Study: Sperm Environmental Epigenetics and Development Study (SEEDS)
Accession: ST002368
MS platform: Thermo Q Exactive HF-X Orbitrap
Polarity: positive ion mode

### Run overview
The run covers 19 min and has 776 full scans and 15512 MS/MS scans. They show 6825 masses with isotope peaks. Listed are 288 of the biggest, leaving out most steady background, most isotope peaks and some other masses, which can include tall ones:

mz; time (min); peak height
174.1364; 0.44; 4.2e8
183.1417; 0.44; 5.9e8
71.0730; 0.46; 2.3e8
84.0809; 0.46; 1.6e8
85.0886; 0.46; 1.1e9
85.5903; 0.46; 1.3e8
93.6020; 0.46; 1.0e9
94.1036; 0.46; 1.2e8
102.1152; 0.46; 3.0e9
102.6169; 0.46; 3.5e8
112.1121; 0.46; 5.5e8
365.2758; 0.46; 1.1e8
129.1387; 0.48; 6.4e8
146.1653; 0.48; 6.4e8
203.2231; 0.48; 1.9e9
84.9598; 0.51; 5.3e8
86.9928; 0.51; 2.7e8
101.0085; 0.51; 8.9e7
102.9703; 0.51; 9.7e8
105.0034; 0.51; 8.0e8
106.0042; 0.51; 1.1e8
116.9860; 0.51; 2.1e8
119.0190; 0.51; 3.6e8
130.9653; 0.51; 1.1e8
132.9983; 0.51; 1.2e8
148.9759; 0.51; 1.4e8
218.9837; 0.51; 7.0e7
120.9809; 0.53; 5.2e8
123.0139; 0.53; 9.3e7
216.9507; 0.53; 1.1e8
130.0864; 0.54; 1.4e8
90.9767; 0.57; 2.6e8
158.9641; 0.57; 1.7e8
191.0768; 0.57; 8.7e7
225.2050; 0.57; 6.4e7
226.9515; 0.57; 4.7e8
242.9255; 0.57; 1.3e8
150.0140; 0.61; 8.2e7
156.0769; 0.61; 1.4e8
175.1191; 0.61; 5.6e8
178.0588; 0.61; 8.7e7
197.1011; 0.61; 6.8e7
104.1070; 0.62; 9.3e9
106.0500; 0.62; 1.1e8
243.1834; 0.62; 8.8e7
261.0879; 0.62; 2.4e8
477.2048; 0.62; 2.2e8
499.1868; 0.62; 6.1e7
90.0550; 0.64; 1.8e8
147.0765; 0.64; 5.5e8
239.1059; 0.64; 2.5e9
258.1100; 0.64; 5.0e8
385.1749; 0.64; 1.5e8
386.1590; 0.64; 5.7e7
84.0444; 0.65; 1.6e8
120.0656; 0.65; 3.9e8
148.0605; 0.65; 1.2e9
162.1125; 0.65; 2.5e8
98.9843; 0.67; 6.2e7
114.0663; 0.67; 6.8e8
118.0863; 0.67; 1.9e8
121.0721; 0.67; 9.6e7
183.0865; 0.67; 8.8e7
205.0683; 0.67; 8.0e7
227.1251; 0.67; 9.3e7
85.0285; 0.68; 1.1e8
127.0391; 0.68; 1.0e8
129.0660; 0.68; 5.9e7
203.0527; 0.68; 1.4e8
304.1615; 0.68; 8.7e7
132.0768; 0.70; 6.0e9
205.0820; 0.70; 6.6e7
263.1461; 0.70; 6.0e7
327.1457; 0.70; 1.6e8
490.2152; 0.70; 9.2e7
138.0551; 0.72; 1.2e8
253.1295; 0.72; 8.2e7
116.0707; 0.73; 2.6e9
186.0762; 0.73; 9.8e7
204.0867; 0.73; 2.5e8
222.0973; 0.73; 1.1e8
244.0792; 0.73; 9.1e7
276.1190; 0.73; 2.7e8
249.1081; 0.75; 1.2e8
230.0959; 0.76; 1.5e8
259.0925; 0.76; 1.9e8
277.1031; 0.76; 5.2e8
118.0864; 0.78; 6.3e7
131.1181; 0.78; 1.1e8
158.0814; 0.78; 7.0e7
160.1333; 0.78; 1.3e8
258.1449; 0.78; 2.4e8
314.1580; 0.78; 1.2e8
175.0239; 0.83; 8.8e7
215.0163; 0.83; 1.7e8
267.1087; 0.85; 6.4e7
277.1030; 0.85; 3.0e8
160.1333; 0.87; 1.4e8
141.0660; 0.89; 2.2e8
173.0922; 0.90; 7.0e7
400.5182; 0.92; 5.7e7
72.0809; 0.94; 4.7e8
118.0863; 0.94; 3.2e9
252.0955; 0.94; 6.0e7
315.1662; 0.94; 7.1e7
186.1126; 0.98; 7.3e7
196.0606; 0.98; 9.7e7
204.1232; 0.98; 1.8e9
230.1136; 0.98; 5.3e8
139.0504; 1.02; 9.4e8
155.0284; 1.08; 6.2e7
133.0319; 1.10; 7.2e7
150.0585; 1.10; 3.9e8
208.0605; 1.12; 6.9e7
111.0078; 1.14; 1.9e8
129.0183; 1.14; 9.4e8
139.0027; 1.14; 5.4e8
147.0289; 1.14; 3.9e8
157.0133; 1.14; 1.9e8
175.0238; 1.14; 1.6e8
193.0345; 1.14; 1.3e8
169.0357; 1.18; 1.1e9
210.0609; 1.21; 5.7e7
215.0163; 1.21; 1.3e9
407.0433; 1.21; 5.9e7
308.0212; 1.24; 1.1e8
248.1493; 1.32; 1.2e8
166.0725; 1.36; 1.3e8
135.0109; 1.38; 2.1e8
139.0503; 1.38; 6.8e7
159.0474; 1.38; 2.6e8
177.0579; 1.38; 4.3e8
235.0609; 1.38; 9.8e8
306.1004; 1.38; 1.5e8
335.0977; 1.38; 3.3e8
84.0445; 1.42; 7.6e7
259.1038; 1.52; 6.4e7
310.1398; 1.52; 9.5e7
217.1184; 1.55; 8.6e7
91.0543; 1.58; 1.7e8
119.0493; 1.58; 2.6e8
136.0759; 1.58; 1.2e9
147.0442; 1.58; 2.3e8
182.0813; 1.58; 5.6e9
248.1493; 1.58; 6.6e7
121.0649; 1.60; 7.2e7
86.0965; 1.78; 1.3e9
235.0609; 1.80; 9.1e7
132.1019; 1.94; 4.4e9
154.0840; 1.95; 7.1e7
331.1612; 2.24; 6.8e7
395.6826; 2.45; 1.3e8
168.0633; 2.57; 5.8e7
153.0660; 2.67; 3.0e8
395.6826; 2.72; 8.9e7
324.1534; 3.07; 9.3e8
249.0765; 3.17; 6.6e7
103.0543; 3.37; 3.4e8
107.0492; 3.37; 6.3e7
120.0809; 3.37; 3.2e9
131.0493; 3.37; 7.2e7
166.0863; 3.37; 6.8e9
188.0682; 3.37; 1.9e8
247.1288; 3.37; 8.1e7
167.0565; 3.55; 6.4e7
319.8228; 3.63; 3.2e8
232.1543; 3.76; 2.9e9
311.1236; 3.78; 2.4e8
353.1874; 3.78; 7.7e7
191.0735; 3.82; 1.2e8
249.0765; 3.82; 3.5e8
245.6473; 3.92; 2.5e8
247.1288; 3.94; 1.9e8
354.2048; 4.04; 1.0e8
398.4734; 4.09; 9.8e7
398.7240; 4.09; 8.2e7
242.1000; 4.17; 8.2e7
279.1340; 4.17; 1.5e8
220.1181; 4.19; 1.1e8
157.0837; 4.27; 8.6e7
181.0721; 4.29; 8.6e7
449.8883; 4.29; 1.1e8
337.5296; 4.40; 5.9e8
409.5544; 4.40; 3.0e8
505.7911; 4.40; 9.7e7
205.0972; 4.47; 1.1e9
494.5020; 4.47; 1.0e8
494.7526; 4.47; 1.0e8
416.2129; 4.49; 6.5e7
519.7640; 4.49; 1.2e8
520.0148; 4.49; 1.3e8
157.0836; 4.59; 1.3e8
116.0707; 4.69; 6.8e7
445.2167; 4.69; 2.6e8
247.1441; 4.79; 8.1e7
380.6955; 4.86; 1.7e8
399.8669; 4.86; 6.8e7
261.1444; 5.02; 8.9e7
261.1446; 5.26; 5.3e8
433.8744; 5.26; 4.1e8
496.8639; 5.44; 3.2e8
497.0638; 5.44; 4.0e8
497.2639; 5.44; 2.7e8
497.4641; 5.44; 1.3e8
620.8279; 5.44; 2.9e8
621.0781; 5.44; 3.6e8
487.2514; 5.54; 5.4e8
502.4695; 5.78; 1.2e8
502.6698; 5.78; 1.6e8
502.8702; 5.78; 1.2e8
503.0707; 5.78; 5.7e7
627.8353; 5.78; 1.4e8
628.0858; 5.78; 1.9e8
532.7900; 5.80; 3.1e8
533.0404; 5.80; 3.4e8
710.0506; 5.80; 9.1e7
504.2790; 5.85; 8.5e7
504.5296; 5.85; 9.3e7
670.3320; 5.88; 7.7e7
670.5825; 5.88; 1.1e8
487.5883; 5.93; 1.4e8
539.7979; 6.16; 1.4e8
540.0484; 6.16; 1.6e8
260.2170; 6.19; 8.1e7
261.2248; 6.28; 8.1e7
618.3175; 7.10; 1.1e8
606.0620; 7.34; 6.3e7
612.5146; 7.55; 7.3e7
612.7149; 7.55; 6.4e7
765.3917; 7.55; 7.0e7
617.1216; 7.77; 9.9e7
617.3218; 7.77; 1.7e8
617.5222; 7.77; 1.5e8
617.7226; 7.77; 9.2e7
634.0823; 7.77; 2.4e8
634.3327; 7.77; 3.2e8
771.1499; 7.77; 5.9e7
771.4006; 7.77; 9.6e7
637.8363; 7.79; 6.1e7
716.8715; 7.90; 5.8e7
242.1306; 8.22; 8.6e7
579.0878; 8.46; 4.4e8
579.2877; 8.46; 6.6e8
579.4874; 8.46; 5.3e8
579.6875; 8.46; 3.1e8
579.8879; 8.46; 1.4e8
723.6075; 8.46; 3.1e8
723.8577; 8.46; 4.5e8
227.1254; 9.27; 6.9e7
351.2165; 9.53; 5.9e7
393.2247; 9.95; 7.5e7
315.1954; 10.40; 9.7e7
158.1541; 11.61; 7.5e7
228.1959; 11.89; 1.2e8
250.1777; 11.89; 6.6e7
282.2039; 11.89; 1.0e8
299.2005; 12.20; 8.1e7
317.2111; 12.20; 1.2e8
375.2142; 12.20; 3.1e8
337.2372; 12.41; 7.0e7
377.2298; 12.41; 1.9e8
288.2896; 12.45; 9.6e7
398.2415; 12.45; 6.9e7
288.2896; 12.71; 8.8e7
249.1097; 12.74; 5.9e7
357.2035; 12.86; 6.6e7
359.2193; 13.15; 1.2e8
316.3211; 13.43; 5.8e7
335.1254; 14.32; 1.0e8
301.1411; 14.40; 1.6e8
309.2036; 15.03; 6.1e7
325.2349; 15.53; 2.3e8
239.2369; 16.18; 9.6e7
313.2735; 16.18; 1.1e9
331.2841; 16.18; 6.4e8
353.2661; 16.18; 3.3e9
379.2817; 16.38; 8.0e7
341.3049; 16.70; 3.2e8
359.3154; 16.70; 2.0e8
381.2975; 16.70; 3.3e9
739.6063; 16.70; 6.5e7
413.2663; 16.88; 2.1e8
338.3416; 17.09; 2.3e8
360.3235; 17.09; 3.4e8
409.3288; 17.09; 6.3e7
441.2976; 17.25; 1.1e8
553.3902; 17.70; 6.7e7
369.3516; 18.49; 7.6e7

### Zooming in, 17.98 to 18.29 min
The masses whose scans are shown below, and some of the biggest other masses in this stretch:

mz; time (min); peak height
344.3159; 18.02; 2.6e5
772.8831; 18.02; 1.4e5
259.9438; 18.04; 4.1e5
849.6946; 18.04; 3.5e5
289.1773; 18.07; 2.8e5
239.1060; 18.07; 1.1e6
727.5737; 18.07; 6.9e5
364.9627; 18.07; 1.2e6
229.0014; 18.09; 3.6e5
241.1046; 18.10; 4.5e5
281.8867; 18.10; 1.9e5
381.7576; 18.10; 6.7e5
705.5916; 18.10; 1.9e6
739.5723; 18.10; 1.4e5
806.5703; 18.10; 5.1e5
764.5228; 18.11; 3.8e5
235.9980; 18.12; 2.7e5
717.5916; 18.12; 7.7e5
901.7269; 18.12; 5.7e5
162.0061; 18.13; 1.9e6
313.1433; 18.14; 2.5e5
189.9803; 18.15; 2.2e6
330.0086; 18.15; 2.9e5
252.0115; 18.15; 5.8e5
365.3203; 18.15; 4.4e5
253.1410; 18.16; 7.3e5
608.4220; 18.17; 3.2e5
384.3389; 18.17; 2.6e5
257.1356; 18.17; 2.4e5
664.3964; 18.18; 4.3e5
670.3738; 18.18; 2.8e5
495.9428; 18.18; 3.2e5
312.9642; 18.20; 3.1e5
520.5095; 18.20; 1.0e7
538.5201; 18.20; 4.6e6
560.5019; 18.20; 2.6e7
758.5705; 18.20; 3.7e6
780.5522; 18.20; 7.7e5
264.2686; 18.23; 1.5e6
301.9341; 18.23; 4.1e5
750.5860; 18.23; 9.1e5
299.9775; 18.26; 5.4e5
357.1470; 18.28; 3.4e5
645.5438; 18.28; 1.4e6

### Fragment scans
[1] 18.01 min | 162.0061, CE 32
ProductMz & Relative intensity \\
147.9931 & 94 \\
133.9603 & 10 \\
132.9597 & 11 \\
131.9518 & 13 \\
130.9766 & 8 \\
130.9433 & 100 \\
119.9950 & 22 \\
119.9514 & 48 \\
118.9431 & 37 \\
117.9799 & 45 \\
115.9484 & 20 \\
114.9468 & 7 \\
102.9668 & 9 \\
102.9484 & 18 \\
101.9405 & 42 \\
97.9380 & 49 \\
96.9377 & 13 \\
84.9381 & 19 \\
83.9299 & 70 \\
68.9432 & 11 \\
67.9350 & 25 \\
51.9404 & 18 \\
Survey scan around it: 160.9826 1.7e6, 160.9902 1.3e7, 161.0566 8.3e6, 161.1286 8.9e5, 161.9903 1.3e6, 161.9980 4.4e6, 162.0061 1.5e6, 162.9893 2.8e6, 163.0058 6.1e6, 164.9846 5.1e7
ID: Reads as inorganic or metal-containing ion. Estimated probability 0.80. The spectrum may be mixed.

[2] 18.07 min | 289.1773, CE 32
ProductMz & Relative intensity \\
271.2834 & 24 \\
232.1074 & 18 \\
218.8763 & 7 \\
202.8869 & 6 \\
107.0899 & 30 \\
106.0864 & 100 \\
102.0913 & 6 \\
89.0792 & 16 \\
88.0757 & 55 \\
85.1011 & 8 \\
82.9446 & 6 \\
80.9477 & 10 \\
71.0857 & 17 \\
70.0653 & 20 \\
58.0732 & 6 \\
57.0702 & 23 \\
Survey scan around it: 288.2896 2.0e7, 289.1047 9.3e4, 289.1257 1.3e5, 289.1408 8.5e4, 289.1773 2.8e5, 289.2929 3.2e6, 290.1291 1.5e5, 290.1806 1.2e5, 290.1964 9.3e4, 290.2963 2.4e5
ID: Fragments with one fitting formula: 106.0864 C4H12NO2+, 102.0913 C5H12NO+, 88.0757 C4H10NO+, 85.1011 C6H13+, 71.0857 C5H11+, 70.0653 C4H8N+, 57.0702 C4H9+. Commonly read as 70.0653 (proline immonium), though other structures fit. Formula: undetermined. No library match. The spectrum may be mixed.

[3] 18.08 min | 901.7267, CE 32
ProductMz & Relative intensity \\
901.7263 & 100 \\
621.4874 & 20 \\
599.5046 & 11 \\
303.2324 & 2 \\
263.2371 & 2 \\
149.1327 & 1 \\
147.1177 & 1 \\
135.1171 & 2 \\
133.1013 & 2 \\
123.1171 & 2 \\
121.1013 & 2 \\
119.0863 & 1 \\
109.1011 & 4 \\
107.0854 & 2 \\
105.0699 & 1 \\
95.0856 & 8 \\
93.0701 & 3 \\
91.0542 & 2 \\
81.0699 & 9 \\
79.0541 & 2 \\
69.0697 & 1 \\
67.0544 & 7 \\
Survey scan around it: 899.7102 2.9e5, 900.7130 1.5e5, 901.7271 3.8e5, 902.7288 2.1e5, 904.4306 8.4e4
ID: Ion formula probably C57H98NaO6+.
Assigned peaks:
901.7263: C57H98NaO6+ precursor
599.5046: C39H67O4+
303.2324: C20H31O2+
263.2371: C18H31O+
149.1327: C11H17+
147.1177: C11H15+
135.1171: C10H15+
133.1013: C10H13+
123.1171: C9H15+
121.1013: C9H13+
119.0863: C9H11+
109.1011: C8H13+
107.0854: C8H11+
105.0699: C8H9+
95.0856: C7H11+
93.0701: C7H9+
91.0542: C7H7+
81.0699: C6H9+
79.0541: C6H7+
69.0697: C5H9+
67.0544: C5H7+

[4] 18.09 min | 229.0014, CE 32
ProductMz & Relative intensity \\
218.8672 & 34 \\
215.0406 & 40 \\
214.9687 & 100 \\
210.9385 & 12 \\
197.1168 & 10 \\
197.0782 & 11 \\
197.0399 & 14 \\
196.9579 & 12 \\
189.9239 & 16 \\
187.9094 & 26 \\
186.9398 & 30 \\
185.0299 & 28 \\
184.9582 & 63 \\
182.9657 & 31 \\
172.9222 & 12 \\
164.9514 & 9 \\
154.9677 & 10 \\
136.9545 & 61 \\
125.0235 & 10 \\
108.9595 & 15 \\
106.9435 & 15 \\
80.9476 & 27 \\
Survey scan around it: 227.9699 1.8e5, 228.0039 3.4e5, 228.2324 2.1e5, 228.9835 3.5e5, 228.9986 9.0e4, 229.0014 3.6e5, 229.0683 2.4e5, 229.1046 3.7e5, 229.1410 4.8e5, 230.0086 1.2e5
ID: Reads as inorganic or metal-containing ion. Estimated probability 0.80. The spectrum may be mixed.

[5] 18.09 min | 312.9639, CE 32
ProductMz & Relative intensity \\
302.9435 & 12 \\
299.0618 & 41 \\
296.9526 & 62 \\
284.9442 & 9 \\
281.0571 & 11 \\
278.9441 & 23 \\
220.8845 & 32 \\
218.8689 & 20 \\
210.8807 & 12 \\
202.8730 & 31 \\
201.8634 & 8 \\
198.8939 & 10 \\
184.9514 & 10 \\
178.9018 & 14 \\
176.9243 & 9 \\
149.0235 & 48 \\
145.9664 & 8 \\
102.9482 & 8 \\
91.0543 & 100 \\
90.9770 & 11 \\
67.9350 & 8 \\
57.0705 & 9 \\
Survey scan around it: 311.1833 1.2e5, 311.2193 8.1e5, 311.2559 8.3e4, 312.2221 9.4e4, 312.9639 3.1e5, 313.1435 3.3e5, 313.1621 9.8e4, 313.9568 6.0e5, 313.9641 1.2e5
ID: Reads as inorganic or metal-containing ion. Estimated probability 0.80. The spectrum may be mixed.

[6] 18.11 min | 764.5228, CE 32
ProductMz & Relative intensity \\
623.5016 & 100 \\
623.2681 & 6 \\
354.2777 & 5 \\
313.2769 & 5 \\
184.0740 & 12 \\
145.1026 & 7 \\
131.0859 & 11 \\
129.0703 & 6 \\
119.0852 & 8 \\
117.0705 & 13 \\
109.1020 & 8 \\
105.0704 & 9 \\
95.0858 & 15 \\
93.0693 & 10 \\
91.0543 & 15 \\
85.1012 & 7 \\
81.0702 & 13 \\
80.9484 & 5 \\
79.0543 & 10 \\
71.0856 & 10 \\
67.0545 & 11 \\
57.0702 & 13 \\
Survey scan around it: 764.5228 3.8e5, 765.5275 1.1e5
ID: The ion is C43H75NO8P+. Estimated probability 1.00.
Assigned peaks:
354.2777: C17H41NO4P+
184.0740: C5H15NO4P+
131.0859: C10H11+
129.0703: C10H9+
119.0852: C9H11+
117.0705: C9H9+
109.1020: C8H13+
105.0704: C8H9+
95.0858: C7H11+
93.0693: C7H9+
91.0543: C7H7+
85.1012: C6H13+
81.0702: C6H9+
79.0543: C6H7+
71.0856: C5H11+
67.0545: C5H7+
57.0702: C4H9+

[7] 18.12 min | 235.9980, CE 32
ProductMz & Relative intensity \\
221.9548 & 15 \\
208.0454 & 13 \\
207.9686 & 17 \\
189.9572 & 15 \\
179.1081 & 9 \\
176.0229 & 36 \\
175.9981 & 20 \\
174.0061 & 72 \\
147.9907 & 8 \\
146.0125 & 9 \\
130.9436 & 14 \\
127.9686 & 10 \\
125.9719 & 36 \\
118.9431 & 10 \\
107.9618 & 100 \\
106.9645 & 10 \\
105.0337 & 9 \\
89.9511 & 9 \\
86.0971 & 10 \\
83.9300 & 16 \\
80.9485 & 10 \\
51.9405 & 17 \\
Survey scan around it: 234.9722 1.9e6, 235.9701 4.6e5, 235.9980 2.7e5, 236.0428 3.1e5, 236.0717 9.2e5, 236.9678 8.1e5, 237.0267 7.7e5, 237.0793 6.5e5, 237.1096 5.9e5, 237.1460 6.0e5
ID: Reads as inorganic or metal-containing ion. Estimated probability 0.80. The spectrum may be mixed.

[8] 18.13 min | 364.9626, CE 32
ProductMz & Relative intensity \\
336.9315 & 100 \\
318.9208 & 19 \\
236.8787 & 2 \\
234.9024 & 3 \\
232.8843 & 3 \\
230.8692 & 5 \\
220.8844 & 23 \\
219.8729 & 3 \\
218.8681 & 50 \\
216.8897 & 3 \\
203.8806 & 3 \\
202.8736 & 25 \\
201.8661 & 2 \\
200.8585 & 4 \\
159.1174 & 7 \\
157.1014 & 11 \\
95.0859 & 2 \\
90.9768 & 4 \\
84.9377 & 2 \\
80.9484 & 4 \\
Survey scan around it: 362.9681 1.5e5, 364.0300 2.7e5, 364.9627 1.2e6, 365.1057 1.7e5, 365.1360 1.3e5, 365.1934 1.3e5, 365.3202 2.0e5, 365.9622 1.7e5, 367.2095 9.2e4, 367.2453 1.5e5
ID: Reads as inorganic or metal-containing ion. Estimated probability 0.80.

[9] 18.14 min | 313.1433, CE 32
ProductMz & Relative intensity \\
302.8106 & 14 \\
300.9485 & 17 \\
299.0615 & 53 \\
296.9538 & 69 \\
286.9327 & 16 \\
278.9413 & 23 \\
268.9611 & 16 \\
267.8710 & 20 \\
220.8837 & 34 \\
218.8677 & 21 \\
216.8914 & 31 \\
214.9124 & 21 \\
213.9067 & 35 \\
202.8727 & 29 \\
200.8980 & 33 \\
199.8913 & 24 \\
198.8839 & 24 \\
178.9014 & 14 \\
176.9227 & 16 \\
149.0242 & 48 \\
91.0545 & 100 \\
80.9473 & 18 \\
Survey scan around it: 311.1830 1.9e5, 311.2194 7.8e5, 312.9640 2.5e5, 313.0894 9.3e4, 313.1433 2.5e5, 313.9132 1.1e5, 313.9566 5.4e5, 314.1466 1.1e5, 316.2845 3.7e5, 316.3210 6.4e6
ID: Fragments with one fitting formula: 91.0545 C7H7+. Commonly read as 91.0545 (benzyl or tropylium), though other structures fit. Formula: undetermined. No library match. The spectrum may be mixed.

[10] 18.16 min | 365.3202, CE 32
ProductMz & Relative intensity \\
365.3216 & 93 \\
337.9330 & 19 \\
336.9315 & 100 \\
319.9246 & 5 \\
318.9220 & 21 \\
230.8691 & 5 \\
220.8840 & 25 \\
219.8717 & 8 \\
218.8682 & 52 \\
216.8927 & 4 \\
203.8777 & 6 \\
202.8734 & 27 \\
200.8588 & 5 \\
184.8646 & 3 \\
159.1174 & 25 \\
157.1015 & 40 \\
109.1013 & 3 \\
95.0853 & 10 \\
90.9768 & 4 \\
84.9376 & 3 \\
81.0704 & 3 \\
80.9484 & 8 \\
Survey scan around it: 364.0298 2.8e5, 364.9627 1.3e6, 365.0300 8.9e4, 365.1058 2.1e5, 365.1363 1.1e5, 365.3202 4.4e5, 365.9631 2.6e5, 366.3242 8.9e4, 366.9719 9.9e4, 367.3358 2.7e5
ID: Ion formula probably C27H41+. The call may need more than this one scan. Some main peaks are unassigned, so the spectrum may be mixed. The spectrum may be mixed.

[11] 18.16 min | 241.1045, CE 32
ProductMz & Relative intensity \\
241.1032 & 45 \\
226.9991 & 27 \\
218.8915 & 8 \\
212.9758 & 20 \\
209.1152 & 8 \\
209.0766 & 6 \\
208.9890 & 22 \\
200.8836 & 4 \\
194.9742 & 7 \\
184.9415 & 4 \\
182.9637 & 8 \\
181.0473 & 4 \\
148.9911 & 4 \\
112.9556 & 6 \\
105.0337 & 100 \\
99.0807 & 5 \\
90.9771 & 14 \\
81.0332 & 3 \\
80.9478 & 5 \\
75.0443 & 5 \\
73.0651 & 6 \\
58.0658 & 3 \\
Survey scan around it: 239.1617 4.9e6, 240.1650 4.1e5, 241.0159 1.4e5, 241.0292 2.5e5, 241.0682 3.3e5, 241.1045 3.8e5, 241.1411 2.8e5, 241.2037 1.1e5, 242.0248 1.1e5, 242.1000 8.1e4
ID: Fragments with one fitting formula: 99.0807 C6H11O+, 73.0651 C4H9O+. Formula: undetermined. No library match. The spectrum may be mixed.

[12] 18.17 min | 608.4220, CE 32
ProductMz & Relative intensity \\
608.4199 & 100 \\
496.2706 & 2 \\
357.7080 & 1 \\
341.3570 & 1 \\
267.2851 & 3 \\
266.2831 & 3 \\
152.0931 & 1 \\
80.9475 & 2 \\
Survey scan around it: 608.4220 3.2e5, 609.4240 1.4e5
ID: Ion formula probably C36H60NNaO3P+. This ion alone may not settle the call.

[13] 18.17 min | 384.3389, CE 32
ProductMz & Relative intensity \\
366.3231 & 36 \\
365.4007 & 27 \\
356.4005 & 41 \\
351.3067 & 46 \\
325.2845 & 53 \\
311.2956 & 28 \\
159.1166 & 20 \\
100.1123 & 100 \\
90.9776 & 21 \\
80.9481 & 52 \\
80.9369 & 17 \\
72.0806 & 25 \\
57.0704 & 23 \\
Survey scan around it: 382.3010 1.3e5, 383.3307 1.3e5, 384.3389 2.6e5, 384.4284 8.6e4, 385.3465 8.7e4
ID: Fragments with one fitting formula: 159.1166 C12H15+, 100.1123 C6H14N+, 72.0806 C4H10N+, 57.0704 C4H9+. Formula: undetermined. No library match.

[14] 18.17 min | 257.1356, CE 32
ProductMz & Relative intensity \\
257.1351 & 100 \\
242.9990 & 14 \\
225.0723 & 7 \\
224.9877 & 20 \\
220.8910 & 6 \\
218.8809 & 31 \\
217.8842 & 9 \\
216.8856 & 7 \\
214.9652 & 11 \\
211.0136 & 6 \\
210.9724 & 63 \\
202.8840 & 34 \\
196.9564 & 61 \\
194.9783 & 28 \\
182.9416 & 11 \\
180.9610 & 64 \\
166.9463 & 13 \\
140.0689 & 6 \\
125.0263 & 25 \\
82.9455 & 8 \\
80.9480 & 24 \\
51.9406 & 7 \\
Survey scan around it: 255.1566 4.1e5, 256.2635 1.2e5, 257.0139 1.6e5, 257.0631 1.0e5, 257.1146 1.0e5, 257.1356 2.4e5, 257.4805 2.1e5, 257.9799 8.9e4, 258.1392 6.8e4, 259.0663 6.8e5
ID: Reads as inorganic or metal-containing ion. Estimated probability 0.80. The spectrum may be mixed.

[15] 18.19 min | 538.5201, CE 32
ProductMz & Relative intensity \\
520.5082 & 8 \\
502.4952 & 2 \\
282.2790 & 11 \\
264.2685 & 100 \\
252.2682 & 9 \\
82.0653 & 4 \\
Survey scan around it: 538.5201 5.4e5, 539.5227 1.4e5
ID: Fragments are those of a ceramide. Mass fits Cer 18:1;O2/16:0, C34H67NO3, as [M+H]+.
Assigned peaks:
520.5082: C34H66NO2+ loss of H2O
282.2790: C18H36NO+
264.2685: C18H34N+
252.2682: C17H34N+
82.0653: C5H8N+

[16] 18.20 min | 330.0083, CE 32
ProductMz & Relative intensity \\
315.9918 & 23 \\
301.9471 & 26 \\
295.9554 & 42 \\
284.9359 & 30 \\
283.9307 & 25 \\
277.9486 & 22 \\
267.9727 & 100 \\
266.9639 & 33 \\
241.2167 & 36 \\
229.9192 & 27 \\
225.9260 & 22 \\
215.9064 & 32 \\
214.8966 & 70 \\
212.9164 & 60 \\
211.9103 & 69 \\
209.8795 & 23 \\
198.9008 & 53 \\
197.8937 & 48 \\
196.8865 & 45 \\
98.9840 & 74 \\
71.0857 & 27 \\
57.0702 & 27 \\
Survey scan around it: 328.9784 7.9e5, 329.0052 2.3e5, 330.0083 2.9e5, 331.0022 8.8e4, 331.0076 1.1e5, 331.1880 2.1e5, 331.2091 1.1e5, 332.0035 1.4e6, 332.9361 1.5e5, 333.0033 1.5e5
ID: Reads as inorganic or metal-containing ion. Estimated probability 0.80.

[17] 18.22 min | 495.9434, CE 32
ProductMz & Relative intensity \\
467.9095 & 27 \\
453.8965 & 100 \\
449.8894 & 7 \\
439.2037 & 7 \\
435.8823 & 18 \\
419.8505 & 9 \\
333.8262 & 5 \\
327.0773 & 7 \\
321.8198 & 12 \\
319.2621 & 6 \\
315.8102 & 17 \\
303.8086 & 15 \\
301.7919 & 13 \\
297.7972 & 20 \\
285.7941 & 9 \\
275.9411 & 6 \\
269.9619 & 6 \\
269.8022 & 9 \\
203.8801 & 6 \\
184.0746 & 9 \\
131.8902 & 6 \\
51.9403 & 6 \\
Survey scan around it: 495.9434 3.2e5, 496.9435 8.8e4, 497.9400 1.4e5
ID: Reads as inorganic or metal-containing ion. Estimated probability 0.80.

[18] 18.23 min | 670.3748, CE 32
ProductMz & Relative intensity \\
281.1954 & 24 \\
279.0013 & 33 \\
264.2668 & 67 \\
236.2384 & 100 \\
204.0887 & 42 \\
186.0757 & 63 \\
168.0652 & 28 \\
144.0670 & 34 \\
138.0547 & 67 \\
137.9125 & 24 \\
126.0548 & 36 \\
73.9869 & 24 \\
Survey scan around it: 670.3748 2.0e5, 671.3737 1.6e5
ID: Fragments with one fitting formula: 168.0652 C8H10NO3+, 138.0547 C7H8NO2+, 126.0548 C6H8NO2+. Formula: undetermined. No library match.

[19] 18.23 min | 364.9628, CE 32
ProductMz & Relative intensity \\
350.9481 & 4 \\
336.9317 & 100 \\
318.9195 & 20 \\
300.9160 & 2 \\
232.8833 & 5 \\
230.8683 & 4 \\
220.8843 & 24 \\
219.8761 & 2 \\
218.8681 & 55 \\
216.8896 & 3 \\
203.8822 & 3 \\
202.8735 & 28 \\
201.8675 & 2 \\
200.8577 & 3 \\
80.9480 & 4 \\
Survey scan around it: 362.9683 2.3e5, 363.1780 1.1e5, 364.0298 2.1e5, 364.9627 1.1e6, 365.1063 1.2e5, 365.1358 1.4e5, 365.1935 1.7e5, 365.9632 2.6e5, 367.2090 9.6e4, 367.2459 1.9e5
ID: Reads as inorganic or metal-containing ion. Estimated probability 0.80.

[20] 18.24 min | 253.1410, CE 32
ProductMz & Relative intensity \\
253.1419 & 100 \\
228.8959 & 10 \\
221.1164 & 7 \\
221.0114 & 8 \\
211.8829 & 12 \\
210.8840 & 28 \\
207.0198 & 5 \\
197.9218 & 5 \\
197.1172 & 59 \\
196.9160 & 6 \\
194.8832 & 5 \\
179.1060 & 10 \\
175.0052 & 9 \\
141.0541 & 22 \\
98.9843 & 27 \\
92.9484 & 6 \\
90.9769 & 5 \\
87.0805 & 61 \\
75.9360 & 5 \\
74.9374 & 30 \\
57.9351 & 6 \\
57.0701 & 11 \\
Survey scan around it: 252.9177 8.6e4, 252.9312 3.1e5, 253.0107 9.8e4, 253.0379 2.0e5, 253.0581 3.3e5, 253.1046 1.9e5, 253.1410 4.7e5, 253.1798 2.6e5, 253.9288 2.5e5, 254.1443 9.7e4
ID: Ion formula probably C12H22NaO4+. The call may need more than this one scan. Estimated probability 0.71. The spectrum may be mixed.
Assigned peaks:
253.1419: C12H22NaO4+ precursor
197.1172: C11H17O3+
179.1060: C11H15O2+
141.0541: C7H9O3+
87.0805: C5H11O+ loss of C7H11NaO3
57.0701: C4H9+ loss of C8H13NaO4

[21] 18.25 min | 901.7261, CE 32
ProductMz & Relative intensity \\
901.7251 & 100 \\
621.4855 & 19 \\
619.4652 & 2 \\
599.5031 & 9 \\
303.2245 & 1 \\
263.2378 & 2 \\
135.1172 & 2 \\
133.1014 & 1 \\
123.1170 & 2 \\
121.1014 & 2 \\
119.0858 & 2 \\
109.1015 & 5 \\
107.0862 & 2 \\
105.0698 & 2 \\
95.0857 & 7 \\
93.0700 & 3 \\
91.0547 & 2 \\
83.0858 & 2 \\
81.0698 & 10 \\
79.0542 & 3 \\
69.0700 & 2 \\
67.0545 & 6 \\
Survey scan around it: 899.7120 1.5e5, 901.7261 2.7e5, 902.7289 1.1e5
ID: Ion formula probably C57H98NaO6+.
Assigned peaks:
901.7251: C57H98NaO6+ precursor
621.4855: C39H66NaO4+
263.2378: C18H31O+
135.1172: C10H15+
133.1014: C10H13+
123.1170: C9H15+
121.1014: C9H13+
119.0858: C9H11+
109.1015: C8H13+
107.0862: C8H11+
105.0698: C8H9+
95.0857: C7H11+
93.0700: C7H9+
91.0547: C7H7+
83.0858: C6H11+
81.0698: C6H9+
79.0542: C6H7+
69.0700: C5H9+
67.0545: C5H7+

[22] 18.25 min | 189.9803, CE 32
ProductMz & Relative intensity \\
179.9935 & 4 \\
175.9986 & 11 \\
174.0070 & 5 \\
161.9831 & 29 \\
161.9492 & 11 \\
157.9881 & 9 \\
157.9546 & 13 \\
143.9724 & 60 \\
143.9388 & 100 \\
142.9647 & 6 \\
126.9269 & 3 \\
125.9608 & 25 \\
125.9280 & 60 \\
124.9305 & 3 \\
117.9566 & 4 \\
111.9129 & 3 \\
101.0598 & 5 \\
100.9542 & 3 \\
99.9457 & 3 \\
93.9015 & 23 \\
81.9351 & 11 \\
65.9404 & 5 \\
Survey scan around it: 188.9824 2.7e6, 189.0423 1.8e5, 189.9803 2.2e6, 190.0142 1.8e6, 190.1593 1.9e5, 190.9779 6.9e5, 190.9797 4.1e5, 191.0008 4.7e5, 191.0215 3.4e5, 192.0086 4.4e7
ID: Reads as inorganic or metal-containing ion. Estimated probability 0.80.

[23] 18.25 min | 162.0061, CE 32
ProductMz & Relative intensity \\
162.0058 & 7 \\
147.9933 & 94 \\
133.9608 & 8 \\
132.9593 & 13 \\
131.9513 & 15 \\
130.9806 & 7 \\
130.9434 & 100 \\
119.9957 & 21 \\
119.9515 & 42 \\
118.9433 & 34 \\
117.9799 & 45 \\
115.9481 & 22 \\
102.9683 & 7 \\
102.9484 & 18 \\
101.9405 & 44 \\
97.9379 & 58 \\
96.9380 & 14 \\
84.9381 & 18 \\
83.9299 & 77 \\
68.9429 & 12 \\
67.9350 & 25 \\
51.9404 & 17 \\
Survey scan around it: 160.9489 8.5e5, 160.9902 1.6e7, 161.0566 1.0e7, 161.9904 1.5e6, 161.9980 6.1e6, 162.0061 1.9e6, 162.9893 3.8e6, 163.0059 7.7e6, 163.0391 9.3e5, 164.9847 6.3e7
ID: Reads as inorganic or metal-containing ion. Estimated probability 0.80. The spectrum may be mixed.

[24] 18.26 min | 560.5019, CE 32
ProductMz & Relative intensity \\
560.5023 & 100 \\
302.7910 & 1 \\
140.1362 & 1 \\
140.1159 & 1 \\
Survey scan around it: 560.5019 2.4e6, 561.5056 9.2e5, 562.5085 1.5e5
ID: Comes out with scan 15, and together they fit one molecule, C34H67NO3, as [M+H]+ there and [M+Na]+ here. That would make the ion C34H67NNaO3+.

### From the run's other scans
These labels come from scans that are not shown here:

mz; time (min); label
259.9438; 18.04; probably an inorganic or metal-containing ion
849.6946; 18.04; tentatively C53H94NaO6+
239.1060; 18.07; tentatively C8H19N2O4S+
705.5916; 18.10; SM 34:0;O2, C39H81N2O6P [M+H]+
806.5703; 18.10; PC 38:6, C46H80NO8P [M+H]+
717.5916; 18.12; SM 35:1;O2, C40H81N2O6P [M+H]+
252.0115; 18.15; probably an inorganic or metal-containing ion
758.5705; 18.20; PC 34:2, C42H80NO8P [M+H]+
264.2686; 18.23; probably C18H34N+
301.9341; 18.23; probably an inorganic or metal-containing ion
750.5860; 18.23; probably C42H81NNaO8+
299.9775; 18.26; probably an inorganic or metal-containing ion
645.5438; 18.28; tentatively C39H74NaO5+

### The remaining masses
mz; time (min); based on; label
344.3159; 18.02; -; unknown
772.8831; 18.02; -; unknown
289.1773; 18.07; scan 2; unknown
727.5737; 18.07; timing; probably [M+Na]+ of the molecule that gives 705.5916 (SM 34:0;O2)
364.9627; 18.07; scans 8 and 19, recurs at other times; probably an inorganic or metal-containing ion (perhaps background, or a peak's tail)
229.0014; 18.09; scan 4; probably an inorganic or metal-containing ion
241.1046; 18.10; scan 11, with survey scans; probably an isotope peak of 239.1060
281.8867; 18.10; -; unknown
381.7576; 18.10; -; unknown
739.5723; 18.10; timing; probably [M+Na]+ of the molecule that gives 717.5916 (SM 35:1;O2)
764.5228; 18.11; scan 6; C43H75NO8P+
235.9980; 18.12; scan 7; probably an inorganic or metal-containing ion
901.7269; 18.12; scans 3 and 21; tentatively C57H98NaO6+
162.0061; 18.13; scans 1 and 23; probably an inorganic or metal-containing ion
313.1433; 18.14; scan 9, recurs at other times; unknown (perhaps background, or a peak's tail)
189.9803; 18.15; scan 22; probably an inorganic or metal-containing ion
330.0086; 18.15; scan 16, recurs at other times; probably an inorganic or metal-containing ion (perhaps background, or a peak's tail)
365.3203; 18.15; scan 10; tentatively C27H41+ (the spectrum may be mixed)
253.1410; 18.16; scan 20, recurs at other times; tentatively C12H22NaO4+ (the spectrum may be mixed) (perhaps background, or a peak's tail)
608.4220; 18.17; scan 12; tentatively C36H60NNaO3P+
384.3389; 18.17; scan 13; unknown
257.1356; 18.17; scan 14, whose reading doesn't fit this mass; unknown
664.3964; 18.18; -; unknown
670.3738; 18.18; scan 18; unknown
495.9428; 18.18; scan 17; probably an inorganic or metal-containing ion
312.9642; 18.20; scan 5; probably an inorganic or metal-containing ion
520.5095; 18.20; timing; probably [M+H-H2O]+ of the molecule that gives 538.5201 (Cer 18:1;O2/16:0)
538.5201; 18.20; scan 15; Cer 18:1;O2/16:0, C34H67NO3 [M+H]+
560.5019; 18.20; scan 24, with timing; probably [M+Na]+ of the molecule that gives 538.5201 (Cer 18:1;O2/16:0)
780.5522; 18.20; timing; probably [M+Na]+ of the molecule that gives 758.5705 (PC 34:2)
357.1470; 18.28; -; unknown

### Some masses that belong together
- At 18.10 min, 2 masses probably come from one molecule, SM 34:0;O2 (C39H81N2O6P): 705.5916 [M+H]+ and 727.5737 [M+Na]+.
- At 18.12 min, 2 masses probably come from one molecule, SM 35:1;O2 (C40H81N2O6P): 717.5916 [M+H]+ and 739.5723 [M+Na]+.
- At 18.20 min, 3 masses probably come from one molecule, Cer 18:1;O2/16:0 (C34H67NO3): 538.5201 [M+H]+, 560.5019 [M+Na]+ and 520.5095 [M+H-H2O]+.
- At 18.20 min, 2 masses probably come from one molecule, PC 34:2 (C42H80NO8P): 758.5705 [M+H]+ and 780.5522 [M+Na]+.